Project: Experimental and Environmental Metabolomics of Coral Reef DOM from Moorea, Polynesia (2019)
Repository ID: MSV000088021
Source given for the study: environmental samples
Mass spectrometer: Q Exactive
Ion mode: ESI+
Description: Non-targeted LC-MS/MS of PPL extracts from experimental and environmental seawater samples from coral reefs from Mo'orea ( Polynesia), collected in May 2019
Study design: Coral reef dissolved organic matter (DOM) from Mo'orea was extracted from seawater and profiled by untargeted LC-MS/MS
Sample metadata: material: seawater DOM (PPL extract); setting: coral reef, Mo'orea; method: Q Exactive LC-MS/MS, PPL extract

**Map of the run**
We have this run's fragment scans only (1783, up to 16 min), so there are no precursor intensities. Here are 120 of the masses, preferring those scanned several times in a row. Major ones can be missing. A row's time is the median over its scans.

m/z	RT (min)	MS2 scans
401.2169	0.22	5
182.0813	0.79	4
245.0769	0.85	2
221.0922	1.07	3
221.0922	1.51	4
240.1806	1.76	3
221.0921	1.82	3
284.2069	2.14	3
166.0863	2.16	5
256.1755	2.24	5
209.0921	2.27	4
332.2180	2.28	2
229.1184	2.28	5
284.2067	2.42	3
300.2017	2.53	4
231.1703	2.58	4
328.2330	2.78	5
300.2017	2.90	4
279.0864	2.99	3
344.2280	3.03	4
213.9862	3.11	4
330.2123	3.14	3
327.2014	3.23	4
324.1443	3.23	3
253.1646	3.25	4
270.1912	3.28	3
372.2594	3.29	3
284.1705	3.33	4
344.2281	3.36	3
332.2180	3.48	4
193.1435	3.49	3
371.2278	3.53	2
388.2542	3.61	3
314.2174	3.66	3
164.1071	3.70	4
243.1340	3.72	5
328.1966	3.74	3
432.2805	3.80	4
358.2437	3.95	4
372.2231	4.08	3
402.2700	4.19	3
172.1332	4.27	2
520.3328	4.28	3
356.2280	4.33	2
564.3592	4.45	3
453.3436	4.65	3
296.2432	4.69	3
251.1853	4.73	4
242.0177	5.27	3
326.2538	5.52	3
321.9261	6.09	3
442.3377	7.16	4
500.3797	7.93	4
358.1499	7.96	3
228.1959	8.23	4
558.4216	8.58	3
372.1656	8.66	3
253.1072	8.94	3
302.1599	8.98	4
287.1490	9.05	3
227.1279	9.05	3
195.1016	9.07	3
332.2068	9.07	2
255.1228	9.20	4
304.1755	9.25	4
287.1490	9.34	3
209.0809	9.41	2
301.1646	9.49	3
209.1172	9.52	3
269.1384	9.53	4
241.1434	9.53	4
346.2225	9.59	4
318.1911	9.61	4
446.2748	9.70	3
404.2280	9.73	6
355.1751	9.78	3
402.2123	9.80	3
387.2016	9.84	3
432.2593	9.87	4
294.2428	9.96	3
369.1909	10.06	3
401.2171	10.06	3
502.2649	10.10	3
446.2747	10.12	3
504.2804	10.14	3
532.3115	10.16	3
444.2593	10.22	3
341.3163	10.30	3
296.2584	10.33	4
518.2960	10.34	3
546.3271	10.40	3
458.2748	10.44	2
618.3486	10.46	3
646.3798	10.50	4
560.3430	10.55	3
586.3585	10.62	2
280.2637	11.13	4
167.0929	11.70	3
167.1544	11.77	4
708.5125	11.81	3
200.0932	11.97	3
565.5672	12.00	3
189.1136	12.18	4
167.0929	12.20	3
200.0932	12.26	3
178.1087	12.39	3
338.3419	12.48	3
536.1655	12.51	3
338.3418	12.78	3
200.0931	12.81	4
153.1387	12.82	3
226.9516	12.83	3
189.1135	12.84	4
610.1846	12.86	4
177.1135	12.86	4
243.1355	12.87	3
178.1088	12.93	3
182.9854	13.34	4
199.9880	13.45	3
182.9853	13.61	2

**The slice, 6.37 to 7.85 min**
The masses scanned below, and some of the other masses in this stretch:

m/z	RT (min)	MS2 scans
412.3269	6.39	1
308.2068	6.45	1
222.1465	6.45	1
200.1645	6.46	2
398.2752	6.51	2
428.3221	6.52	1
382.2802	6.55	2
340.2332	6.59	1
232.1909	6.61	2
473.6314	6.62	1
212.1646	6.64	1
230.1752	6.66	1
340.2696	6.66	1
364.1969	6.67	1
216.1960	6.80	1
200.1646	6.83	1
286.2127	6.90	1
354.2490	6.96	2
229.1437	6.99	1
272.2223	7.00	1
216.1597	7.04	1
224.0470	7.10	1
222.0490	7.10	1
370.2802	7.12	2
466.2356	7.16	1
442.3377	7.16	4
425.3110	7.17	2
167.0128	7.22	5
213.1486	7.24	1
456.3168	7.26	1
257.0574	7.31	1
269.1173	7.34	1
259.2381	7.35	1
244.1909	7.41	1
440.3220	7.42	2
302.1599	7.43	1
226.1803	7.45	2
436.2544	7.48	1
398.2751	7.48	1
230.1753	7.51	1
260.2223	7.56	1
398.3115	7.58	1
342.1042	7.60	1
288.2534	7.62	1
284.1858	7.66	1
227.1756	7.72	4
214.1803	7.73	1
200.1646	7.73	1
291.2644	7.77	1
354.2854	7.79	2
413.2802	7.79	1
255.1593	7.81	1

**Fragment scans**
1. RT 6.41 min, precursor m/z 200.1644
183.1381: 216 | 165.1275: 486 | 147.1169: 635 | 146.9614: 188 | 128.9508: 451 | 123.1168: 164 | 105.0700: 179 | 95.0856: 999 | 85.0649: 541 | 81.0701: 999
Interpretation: The ion is C11H22NO2+. Confidence 0.96.
Assigned peaks: 81.0701: C6H9+; 85.0649: C5H9O+; 95.0856: C7H11+; 105.0700: C8H9+; 123.1168: C9H15+ (C2H7NO2 lost); 147.1169: C11H15+ (2 H2O + NH3 lost); 165.1275: C11H17O+ (H2O + NH3 lost); 183.1381: C11H19O2+ (NH3 lost)

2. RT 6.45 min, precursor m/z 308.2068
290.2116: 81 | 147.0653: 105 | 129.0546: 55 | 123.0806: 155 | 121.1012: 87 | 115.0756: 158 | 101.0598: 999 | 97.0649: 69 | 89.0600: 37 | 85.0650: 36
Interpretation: Best ion formula, uncertain: C14H30NO6+. Confidence 0.73.
Assigned peaks: 97.0649: C6H9O+; 101.0598: C5H9O2+; 115.0756: C6H11O2+; 121.1012: C9H13+; 123.0806: C8H11O+; 129.0546: C6H9O3+; 147.0653: C6H11O4+

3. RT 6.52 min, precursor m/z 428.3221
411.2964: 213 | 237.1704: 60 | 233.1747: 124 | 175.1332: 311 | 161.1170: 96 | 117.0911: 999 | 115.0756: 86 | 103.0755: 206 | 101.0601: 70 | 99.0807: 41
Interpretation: C20H46NO8+; most likely C20H42O8 as [M+NH4]+. No structure assigned. Confidence 0.94. Class: Glycerolipids.
Assigned peaks: 99.0807: C6H11O+; 101.0601: C5H9O2+; 103.0755: C5H11O2+; 115.0756: C6H11O2+; 117.0911: C6H13O2+; 161.1170: C8H17O3+; 175.1332: C9H19O3+; 233.1747: C12H25O4+; 237.1704: C11H25O5+; 411.2964: C20H43O8+ (NH3 lost)

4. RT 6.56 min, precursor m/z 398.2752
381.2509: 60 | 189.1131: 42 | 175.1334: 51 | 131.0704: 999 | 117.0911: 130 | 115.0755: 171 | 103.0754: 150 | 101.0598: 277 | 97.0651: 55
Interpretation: C18H40NO8+; most likely C18H36O8 as [M+NH4]+. No structure assigned. Confidence 0.95.
Assigned peaks: 97.0651: C6H9O+; 101.0598: C5H9O2+; 103.0754: C5H11O2+; 115.0755: C6H11O2+; 117.0911: C6H13O2+; 131.0704: C6H11O3+; 175.1334: C9H19O3+; 189.1131: C9H17O4+

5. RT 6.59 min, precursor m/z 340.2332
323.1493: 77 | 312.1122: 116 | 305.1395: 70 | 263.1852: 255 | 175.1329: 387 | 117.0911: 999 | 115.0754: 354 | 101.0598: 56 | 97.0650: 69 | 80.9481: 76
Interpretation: Low-mass fragments fit 117.0911 C6H13O2+, 115.0754 C6H11O2+, 101.0598 C5H9O2+, 97.0650 C6H9O+. Candidate ion formulas, none certain: C15H34NO7+, score 0.46. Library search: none.

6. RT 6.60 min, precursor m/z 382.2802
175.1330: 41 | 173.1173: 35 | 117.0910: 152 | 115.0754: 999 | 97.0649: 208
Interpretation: C18H40NO7+; most likely C18H36O7 as [M+NH4]+. No structure assigned. Confidence 0.99. Class: Organooxygen compounds.
Assigned peaks: 97.0649: C6H9O+; 115.0754: C6H11O2+; 117.0910: C6H13O2+; 175.1330: C9H19O3+
Structure candidates for C18H36O7 [M+NH4]+, most likely first: CC(O)COC(C)COC(C)COC(C)COC(C)COCC1CO1 (in silico) (7%); CC(O)COC(C)COCC(C)OCC(C)OCC1COC(C)(C)O1 (4%); CC(=O)COCC(C)OCC(C)OCC(C)OCC(C)OCC(C)O (in silico) (3%); something else (86%)

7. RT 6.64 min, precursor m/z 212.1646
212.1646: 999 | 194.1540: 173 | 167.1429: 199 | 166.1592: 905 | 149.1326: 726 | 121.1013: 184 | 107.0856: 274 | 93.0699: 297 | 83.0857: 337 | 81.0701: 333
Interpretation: The ion is C12H22NO2+. Confidence 1.00.
Assigned peaks: 81.0701: C6H9+; 83.0857: C6H11+; 93.0699: C7H9+; 107.0856: C8H11+; 121.1013: C9H13+ (C3H9NO2 lost); 149.1326: C11H17+ (CH5NO2 lost); 166.1592: C11H20N+ (CH2O2 lost); 167.1429: C11H19O+ (CH3NO lost); 194.1540: C12H20NO+ (H2O lost); 212.1646: C12H22NO2+ (precursor)

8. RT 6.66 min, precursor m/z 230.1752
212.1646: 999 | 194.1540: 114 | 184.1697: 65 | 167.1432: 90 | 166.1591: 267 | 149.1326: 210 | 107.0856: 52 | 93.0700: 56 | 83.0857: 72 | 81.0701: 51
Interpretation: C12H24NO3+; most likely C12H23NO3 as [M+H]+. No structure assigned. Confidence 0.98. Class: Fatty Acyls.
Assigned peaks: 81.0701: C6H9+; 83.0857: C6H11+; 93.0700: C7H9+; 107.0856: C8H11+; 149.1326: C11H17+; 166.1591: C11H20N+ (CH2O2 + H2O lost); 167.1432: C11H19O+ (CH5NO2 lost); 184.1697: C11H22NO+ (CH2O2 lost); 194.1540: C12H20NO+ (2 H2O lost); 212.1646: C12H22NO2+ (H2O lost)
Structure candidates for C12H23NO3 [M+H]+, most likely first: 12-amino-12-oxododecanoic acid, NC(=O)CCCCCCCCCCC(=O)O (in silico) (21%); something else (79%)

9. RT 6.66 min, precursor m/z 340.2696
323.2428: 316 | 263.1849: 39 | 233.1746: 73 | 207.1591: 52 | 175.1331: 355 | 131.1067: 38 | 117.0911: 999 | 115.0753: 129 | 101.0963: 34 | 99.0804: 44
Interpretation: C16H38NO6+; most likely C16H34O6 as [M+NH4]+. No structure assigned. Confidence 0.97. Class: Organooxygen compounds.
Assigned peaks: 99.0804: C6H11O+; 115.0753: C6H11O2+; 117.0911: C6H13O2+; 175.1331: C9H19O3+; 207.1591: C10H23O4+; 323.2428: C16H35O6+ (NH3 lost)
Structure candidates for C16H34O6 [M+NH4]+, most likely first: COCC(C)OCC(C)OCC(C)OCC(C)OCC(C)O (17%); COCCCOCCCOCCCOCCCOCCCO (in silico) (14%); COC(C)COC(C)COC(C)COC(C)COC(C)CO (12%); something else (57%)

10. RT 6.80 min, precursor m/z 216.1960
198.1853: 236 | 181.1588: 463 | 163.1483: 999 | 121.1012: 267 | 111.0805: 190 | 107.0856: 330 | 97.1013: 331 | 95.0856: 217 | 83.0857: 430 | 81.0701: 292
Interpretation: The ion is C12H26NO2+. Confidence 1.00.
Assigned peaks: 81.0701: C6H9+; 83.0857: C6H11+; 95.0856: C7H11+; 97.1013: C7H13+; 107.0856: C8H11+; 111.0805: C7H11O+; 121.1012: C9H13+; 163.1483: C12H19+ (2 H2O + NH3 lost); 181.1588: C12H21O+ (H2O + NH3 lost); 198.1853: C12H24NO+ (H2O lost)

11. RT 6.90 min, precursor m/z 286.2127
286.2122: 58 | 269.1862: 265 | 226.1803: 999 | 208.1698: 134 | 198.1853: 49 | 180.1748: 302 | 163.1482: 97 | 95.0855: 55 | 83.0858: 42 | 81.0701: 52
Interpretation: C14H28N3O3+; most likely C14H27N3O3 as [M+H]+. No structure assigned. Confidence 0.91.
Assigned peaks: 81.0701: C6H9+; 83.0858: C6H11+; 95.0855: C7H11+; 163.1482: C12H19+; 180.1748: C12H22N+; 198.1853: C12H24NO+ (C2H4N2O2 lost); 208.1698: C13H22NO+ (CH6N2O2 lost); 226.1803: C13H24NO2+ (CH4N2O lost); 269.1862: C14H25N2O3+ (NH3 lost); 286.2122: C14H28N3O3+ (precursor)

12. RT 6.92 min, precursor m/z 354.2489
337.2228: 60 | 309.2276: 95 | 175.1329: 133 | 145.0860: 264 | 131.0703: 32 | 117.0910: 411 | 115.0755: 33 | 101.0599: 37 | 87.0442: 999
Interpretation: C16H36NO7+; most likely C16H32O7 as [M+NH4]+. No structure assigned. Confidence 0.98.
Assigned peaks: 87.0442: C4H7O2+; 117.0910: C6H13O2+; 145.0860: C7H13O3+; 175.1329: C9H19O3+; 309.2276: C15H33O6+ (CH3NO lost); 337.2228: C16H33O7+ (NH3 lost)
Structure candidates for C16H32O7 [M+NH4]+, most likely first: CC(O)COC(C)COC(C)COC(C)COC(C)COC=O (in silico) (8%); O=COCCCOCCCOCCCOCCCOCCCO (in silico) (6%); something else (86%)

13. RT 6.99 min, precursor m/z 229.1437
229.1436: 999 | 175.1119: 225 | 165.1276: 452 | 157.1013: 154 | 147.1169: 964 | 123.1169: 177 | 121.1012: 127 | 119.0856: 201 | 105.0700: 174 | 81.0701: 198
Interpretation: C12H20O4, [M+H]+: FA 12:2;O2 or an isomer (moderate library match). The places of the oxygens and of any double bond are not determined.
Assigned peaks: 81.0701: C6H9+; 105.0700: C8H9+; 119.0856: C9H11+; 121.1012: C9H13+; 123.1169: C9H15+; 147.1169: C11H15+; 157.1013: C12H13+; 165.1276: C11H17O+ (CH2O2 + H2O lost); 175.1119: C12H15O+ (3 H2O lost); 229.1436: C12H21O4+ (precursor)

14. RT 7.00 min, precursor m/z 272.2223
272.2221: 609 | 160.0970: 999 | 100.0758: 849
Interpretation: C15H30NO3+; most likely C15H29NO3 as [M+H]+. No structure assigned. Confidence 0.92.
Assigned peaks: 100.0758: C5H10NO+; 160.0970: C7H14NO3+; 272.2221: C15H30NO3+ (precursor)
Structure candidates for C15H29NO3 [M+H]+, most likely first: CCCCCCC(C)OC(=O)CCN1CCOCC1 (in silico) (10%); something else (90%)

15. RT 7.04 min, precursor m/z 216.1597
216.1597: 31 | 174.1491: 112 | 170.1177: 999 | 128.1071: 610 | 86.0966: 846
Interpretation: [M+H]+ of C11H21NO3: Ethyl 3-(N-butylacetamido)propionate, CCCCN(CCC(=O)OCC)C(C)=O. Confidence 0.96. Class: Carboxylic acids and derivatives.
Assigned peaks: 86.0966: C5H12N+; 128.1071: C7H14NO+ from *CN(CCCC)C(C)=O; 170.1177: C9H16NO2+ (C2H6O lost); 174.1491: C9H20NO2+ (C2H2O lost); 216.1597: C11H22NO3+ (precursor)
Structure candidates for C11H21NO3 [M+H]+, most likely first: Ethyl 3-(N-butylacetamido)propionate, CCCCN(CCC(=O)OCC)C(C)=O (96%); something else (4%)

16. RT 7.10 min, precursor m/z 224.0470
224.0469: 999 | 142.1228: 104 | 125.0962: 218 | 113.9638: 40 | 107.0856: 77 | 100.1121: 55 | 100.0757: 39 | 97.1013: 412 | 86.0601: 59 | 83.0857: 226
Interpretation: Low-mass fragments fit 107.0856 C8H11+, 86.0601 C4H8NO+. No confident formula. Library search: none.

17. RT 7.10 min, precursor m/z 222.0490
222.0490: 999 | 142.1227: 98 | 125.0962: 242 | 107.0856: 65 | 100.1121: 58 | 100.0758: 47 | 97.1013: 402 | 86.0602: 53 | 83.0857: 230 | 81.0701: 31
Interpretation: [M+H]+ of C8H16BrNO; best candidate, uncertain: 8-bromooctanamide, NC(=O)CCCCCCCBr. Confidence 0.51.
Assigned peaks: 81.0701: C6H9+; 83.0857: C6H11+; 86.0602: C4H8NO+; 97.1013: C7H13+; 100.0758: C5H10NO+; 100.1121: C6H14N+; 107.0856: C8H11+; 142.1227: C8H16NO+ (HBr lost); 222.0490: C8H17BrNO+ (precursor)
Structure candidates for C8H16BrNO [M+H]+, most likely first: 8-bromooctanamide, NC(=O)CCCCCCCBr (51%); something else (49%)

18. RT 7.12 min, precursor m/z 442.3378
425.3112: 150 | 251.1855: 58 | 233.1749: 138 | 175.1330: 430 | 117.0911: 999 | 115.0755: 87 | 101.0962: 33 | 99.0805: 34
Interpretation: Likely PPG (7), CC(O)COC(C)COC(C)COC(C)COC(C)COC(C)COC(C)CO (C21H44O8, [M+NH4]+). Confidence 0.76.
Assigned peaks: 115.0755: C6H11O2+; 117.0911: C6H13O2+; 175.1330: C9H19O3+; 233.1749: C12H25O4+; 251.1855: C12H27O5+; 425.3112: C21H45O8+ (NH3 lost)
Structure candidates for C21H44O8 [M+NH4]+, most likely first: PPG (7), CC(O)COC(C)COC(C)COC(C)COC(C)COC(C)COC(C)CO (76%); CC(O)COCC(C)OCC(C)OCC(C)OCC(C)OCC(C)OCC(C)O (4%); something else (20%)

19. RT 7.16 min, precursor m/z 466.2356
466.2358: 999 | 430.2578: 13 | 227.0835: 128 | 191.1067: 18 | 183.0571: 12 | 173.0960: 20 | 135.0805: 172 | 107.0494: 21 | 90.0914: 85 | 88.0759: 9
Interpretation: Best ion formula, uncertain: C25H37ClNO5+. Confidence 0.61. Class: Benzene and substituted derivatives.
Assigned peaks: 88.0759: C4H10NO+; 90.0914: C4H12NO+; 107.0494: C7H7O+; 135.0805: C9H11O+; 173.0960: C12H13O+; 183.0571: C10H12ClO+; 191.1067: C12H15O2+; 227.0835: C12H16ClO2+; 466.2358: C25H37ClNO5+ (precursor)

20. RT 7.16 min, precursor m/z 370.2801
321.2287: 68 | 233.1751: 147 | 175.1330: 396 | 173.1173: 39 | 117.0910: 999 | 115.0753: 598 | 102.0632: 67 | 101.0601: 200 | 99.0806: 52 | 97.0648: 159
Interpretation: C17H40NO7+; most likely C17H36O7 as [M+NH4]+. No structure assigned. Confidence 0.92.
Assigned peaks: 97.0648: C6H9O+; 99.0806: C6H11O+; 101.0601: C5H9O2+; 115.0753: C6H11O2+; 117.0910: C6H13O2+; 175.1330: C9H19O3+

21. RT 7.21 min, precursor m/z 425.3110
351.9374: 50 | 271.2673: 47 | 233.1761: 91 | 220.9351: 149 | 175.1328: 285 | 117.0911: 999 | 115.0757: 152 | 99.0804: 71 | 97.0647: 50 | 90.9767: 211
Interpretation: Comes out with scan 18, and together they fit one molecule, C21H44O8, as [M+NH4]+ there and [M+H]+ here. [M+H]+ of C21H44O8; best candidate, uncertain: PPG (7), CC(O)COC(C)COC(C)COC(C)COC(C)COC(C)COC(C)CO. Confidence 0.66. Class: Organooxygen compounds.
Assigned peaks: 97.0647: C6H9O+; 99.0804: C6H11O+; 115.0757: C6H11O2+; 117.0911: C6H13O2+; 175.1328: C9H19O3+
Structure candidates for C21H44O8 [M+H]+, most likely first: PPG (7), CC(O)COC(C)COC(C)COC(C)COC(C)COC(C)COC(C)CO (66%); CC(O)COCC(C)OCC(C)OCC(C)OCC(C)OCC(C)OCC(C)O (7%); OCCCOCCCOCCCOCCCOCCCOCCCOCCCO (6%); something else (21%)

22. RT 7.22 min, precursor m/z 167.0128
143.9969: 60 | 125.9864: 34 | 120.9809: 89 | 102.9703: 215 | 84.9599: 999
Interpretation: Likely inorganic or metal-containing ion. Confidence 0.80.

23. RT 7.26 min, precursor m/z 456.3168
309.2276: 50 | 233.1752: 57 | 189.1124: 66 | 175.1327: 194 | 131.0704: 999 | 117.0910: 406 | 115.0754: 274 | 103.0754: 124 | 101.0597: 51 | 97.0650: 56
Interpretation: C21H46NO9+; most likely C21H42O9 as [M+NH4]+. No structure assigned. Confidence 0.97. Class: Organooxygen compounds.
Assigned peaks: 97.0650: C6H9O+; 101.0597: C5H9O2+; 103.0754: C5H11O2+; 115.0754: C6H11O2+; 117.0910: C6H13O2+; 131.0704: C6H11O3+; 175.1327: C9H19O3+; 189.1124: C9H17O4+; 233.1752: C12H25O4+; 309.2276: C15H33O6+
Structure candidates for C21H42O9 [M+NH4]+, most likely first: CC(O)COC(C)COC(C)COC(C)COC(C)COC(C)COC(C)C(=O)O (in silico) (19%); CC(O)COC(C)COC(C)COC(C)COC(C)COC(C)COCCC(=O)O (8%); something else (73%)

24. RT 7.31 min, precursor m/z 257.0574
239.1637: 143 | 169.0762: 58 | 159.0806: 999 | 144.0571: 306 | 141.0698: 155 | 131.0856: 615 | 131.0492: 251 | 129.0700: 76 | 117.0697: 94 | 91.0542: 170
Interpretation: Best ion formula, uncertain: C11H14O5P+. Confidence 0.61.
Assigned peaks: 91.0542: C7H7+; 117.0697: C9H9+; 129.0700: C10H9+; 131.0492: C9H7O+; 131.0856: C10H11+; 141.0698: C11H9+; 144.0571: C10H8O+•; 159.0806: C11H11O+ (H3PO4 lost)

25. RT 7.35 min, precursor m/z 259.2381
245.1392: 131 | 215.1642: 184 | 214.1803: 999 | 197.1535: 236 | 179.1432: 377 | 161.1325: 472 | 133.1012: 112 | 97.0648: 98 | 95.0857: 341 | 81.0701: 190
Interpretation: Best ion formula, uncertain: C14H31N2O2+. This ion alone may not settle the call. Confidence 0.75.
Assigned peaks: 81.0701: C6H9+; 95.0857: C7H11+; 97.0648: C6H9O+; 133.1012: C10H13+; 214.1803: C12H24NO2+ (C2H7N lost)

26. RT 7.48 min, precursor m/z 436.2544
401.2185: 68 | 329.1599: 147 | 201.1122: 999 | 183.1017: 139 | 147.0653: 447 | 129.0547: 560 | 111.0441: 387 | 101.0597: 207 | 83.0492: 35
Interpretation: [M+NH4]+ of C20H34O9; best candidate, uncertain: (AA-BD)2 linear, O=C(O)CCCCC(=O)OCCCCOC(=O)CCCCC(=O)OCCCCO. Confidence 0.63.
Assigned peaks: 101.0597: C5H9O2+; 111.0441: C6H7O2+; 129.0547: C6H9O3+; 147.0653: C6H11O4+; 183.1017: C10H15O3+; 201.1122: C10H17O4+; 401.2185: C20H33O8+ (H2O + NH3 lost)
Structure candidates for C20H34O9 [M+NH4]+, most likely first: (AA-BD)2 linear, O=C(O)CCCCC(=O)OCCCCOC(=O)CCCCC(=O)OCCCCO (63%); something else (37%)

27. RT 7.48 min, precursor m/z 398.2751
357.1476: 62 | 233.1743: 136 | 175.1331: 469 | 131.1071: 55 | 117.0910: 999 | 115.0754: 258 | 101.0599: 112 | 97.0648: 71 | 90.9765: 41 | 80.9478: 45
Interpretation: C18H40NO8+; most likely C18H36O8 as [M+NH4]+. No structure assigned. Confidence 0.87. Class: Organooxygen compounds.
Assigned peaks: 97.0648: C6H9O+; 101.0599: C5H9O2+; 115.0754: C6H11O2+; 117.0910: C6H13O2+; 131.1071: C7H15O2+; 175.1331: C9H19O3+; 233.1743: C12H25O4+

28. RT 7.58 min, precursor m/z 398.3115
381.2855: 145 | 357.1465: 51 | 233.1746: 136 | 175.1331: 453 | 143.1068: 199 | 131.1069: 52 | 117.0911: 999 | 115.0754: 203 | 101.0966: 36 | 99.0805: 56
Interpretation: C19H44NO7+; most likely C19H40O7 as [M+NH4]+. No structure assigned. Confidence 0.98. Class: Organooxygen compounds.
Assigned peaks: 99.0805: C6H11O+; 115.0754: C6H11O2+; 117.0911: C6H13O2+; 131.1069: C7H15O2+; 143.1068: C8H15O2+; 175.1331: C9H19O3+; 381.2855: C19H41O7+ (NH3 lost)
Structure candidates for C19H40O7 [M+NH4]+, most likely first: COCC(C)OCC(C)OCC(C)OCC(C)OCC(C)OCC(C)O (24%); COC(C)COC(C)COC(C)COC(C)COC(C)COC(C)CO (19%); COCCCOCCCOCCCOCCCOCCCOCCCO (3%); something else (54%)

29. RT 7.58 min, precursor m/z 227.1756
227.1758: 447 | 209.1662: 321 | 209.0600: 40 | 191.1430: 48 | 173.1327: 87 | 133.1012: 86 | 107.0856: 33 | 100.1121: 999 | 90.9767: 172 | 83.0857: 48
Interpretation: [M+H]+ of C12H22N2O2; best candidate, uncertain: 1,8-diazacyclotetradecane-2,7-dione, O=C1CCCCC(=O)NCCCCCCN1. Confidence 0.62.
Assigned peaks: 83.0857: C6H11+; 100.1121: C6H14N+; 133.1012: C10H13+; 227.1758: C12H23N2O2+ (precursor)
Structure candidates for C12H22N2O2 [M+H]+, most likely first: 1,8-diazacyclotetradecane-2,7-dione, O=C1CCCCC(=O)NCCCCCCN1 (62%); something else (38%)

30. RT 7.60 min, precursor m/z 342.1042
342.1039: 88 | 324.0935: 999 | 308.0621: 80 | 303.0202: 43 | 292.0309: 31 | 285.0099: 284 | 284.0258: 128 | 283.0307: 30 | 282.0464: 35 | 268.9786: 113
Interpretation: Neutral losses: H2O to 324.0935. No confident formula. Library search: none.

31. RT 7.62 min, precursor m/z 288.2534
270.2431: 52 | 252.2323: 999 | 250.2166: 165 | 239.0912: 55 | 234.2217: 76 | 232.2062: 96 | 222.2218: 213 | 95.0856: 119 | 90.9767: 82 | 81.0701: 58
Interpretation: Best ion formula, uncertain: C16H34NO3+. This spectrum alone may not be enough to confirm it. Confidence 0.55.
Assigned peaks: 81.0701: C6H9+; 95.0856: C7H11+; 222.2218: C15H28N+; 234.2217: C16H28N+ (3 H2O lost); 252.2323: C16H30NO+ (2 H2O lost); 270.2431: C16H32NO2+ (H2O lost)

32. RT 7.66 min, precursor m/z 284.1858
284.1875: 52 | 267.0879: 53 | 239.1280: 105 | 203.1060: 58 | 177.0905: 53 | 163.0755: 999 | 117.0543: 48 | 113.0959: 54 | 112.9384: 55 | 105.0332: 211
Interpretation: Best ion formula, uncertain: C15H26NO4+. Much of the strong signal is not assigned to this ion.

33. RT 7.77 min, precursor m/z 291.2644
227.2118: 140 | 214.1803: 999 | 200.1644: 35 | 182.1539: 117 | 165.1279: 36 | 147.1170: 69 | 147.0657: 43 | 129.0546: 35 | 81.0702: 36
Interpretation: Candidate ion formulas, none certain: C15H35N2O3+, score 0.11. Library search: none.

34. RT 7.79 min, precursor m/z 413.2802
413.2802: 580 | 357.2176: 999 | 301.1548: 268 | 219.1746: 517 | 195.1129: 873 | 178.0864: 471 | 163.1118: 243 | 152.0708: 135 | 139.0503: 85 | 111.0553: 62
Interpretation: C25H37N2O3+; most likely C25H36N2O3 as [M+H]+. No structure assigned. Confidence 0.96.
Assigned peaks: 111.0553: C5H7N2O+; 139.0503: C6H7N2O2+; 152.0708: C8H10NO2+; 163.1118: C11H15O+; 178.0864: C10H12NO2+; 195.1129: C10H15N2O2+; 219.1746: C15H23O+; 301.1548: C17H21N2O3+; 357.2176: C21H29N2O3+ (C4H8 lost); 413.2802: C25H37N2O3+ (precursor)

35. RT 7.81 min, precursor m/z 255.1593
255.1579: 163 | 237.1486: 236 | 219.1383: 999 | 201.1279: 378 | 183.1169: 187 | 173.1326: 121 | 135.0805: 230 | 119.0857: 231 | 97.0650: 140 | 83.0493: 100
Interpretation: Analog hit: Isolactarorufin | CC1(C)CC2C(C1)C(C)(O)C13CC1(COC3=O)C2O | [M+H]+ | delta -12.0000 | -C. Formula C14H22O4, [M+H]+. Treat the relationship as a lead only.
Assigned peaks: 119.0857: C9H11+; 135.0805: C9H11O+; 173.1326: C13H17+; 183.1169: C14H15+; 201.1279: C14H17O+ (3 H2O lost); 219.1383: C14H19O2+ (2 H2O lost); 237.1486: C14H21O3+ (H2O lost); 255.1579: C14H23O4+ (precursor)

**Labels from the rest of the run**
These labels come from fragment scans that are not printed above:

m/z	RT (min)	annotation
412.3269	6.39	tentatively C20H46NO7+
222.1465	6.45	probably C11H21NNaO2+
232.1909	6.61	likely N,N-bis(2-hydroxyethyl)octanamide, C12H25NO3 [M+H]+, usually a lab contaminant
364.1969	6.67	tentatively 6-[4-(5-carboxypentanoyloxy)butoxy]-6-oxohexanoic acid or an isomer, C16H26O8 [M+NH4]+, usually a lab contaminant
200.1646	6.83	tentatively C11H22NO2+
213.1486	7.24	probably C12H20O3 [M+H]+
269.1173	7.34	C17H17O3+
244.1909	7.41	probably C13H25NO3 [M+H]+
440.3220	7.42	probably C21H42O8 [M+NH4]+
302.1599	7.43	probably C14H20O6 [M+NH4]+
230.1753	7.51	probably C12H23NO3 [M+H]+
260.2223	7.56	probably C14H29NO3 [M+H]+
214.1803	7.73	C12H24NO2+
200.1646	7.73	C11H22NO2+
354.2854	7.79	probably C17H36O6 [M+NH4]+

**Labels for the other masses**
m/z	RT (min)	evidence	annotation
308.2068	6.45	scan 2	tentatively C14H30NO6+
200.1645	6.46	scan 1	C11H22NO2+
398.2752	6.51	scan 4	probably C18H36O8 [M+NH4]+
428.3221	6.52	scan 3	probably C20H42O8 [M+NH4]+
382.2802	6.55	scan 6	probably C18H36O7 [M+NH4]+
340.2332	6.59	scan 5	no label
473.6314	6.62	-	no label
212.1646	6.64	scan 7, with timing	probably [M+H-H2O]+ of the molecule that gives 230.1752 (C12H23NO3)
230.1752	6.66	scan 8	probably C12H23NO3 [M+H]+
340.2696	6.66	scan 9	probably C16H34O6 [M+NH4]+
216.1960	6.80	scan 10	C12H26NO2+
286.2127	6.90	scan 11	probably C14H27N3O3 [M+H]+
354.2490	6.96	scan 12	probably C16H32O7 [M+NH4]+
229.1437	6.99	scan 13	tentatively FA 12:2;O2 or an isomer, C12H20O4 [M+H]+
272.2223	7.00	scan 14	probably C15H29NO3 [M+H]+
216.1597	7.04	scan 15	Ethyl 3-(N-butylacetamido)propionate, C11H21NO3 [M+H]+
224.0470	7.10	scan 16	no label
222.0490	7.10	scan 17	tentatively 8-bromooctanamide, C8H16BrNO [M+H]+
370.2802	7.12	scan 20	probably C17H36O7 [M+NH4]+
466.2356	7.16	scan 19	tentatively C25H37ClNO5+
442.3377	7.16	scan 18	likely PPG (7), C21H44O8 [M+NH4]+, usually a lab contaminant
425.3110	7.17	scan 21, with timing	probably [M+H]+ of the molecule that gives 442.3377 (likely PPG (7)), usually a lab contaminant
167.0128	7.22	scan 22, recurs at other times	probably an inorganic or metal-containing ion (perhaps background, or a peak's tail)
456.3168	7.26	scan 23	probably C21H42O9 [M+NH4]+
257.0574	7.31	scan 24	tentatively C11H14O5P+
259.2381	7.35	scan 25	tentatively C14H31N2O2+
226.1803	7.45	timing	probably [M+H-H2O]+ of the molecule that gives 244.1909 (C13H25NO3)
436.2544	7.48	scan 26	tentatively (AA-BD)2 linear, C20H34O9 [M+NH4]+, usually a lab contaminant
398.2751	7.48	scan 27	probably C18H36O8 [M+NH4]+
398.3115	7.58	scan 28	probably C19H40O7 [M+NH4]+
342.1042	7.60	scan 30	no label
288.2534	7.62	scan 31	tentatively C16H34NO3+
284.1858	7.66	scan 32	tentatively C15H26NO4+ (the spectrum may be mixed)
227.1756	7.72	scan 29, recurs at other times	tentatively 1,8-diazacyclotetradecane-2,7-dione, C12H22N2O2 [M+H]+, usually a lab contaminant (perhaps background, or a peak's tail)
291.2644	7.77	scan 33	no label
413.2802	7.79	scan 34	probably C25H36N2O3 [M+H]+
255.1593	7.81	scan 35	probably C14H22O4 [M+H]+

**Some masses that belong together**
- At 6.66 min, 2 masses probably come from one molecule, C12H23NO3: 230.1752 [M+H]+ and 212.1646 [M+H-H2O]+.
- At 7.16 min, 2 masses probably come from one molecule, likely PPG (7) (C21H44O8), usually a lab contaminant: 442.3377 [M+NH4]+ and 425.3110 [M+H]+.
- At 7.41 min, 2 masses probably come from one molecule, C13H25NO3: 244.1909 [M+H]+ and 226.1803 [M+H-H2O]+.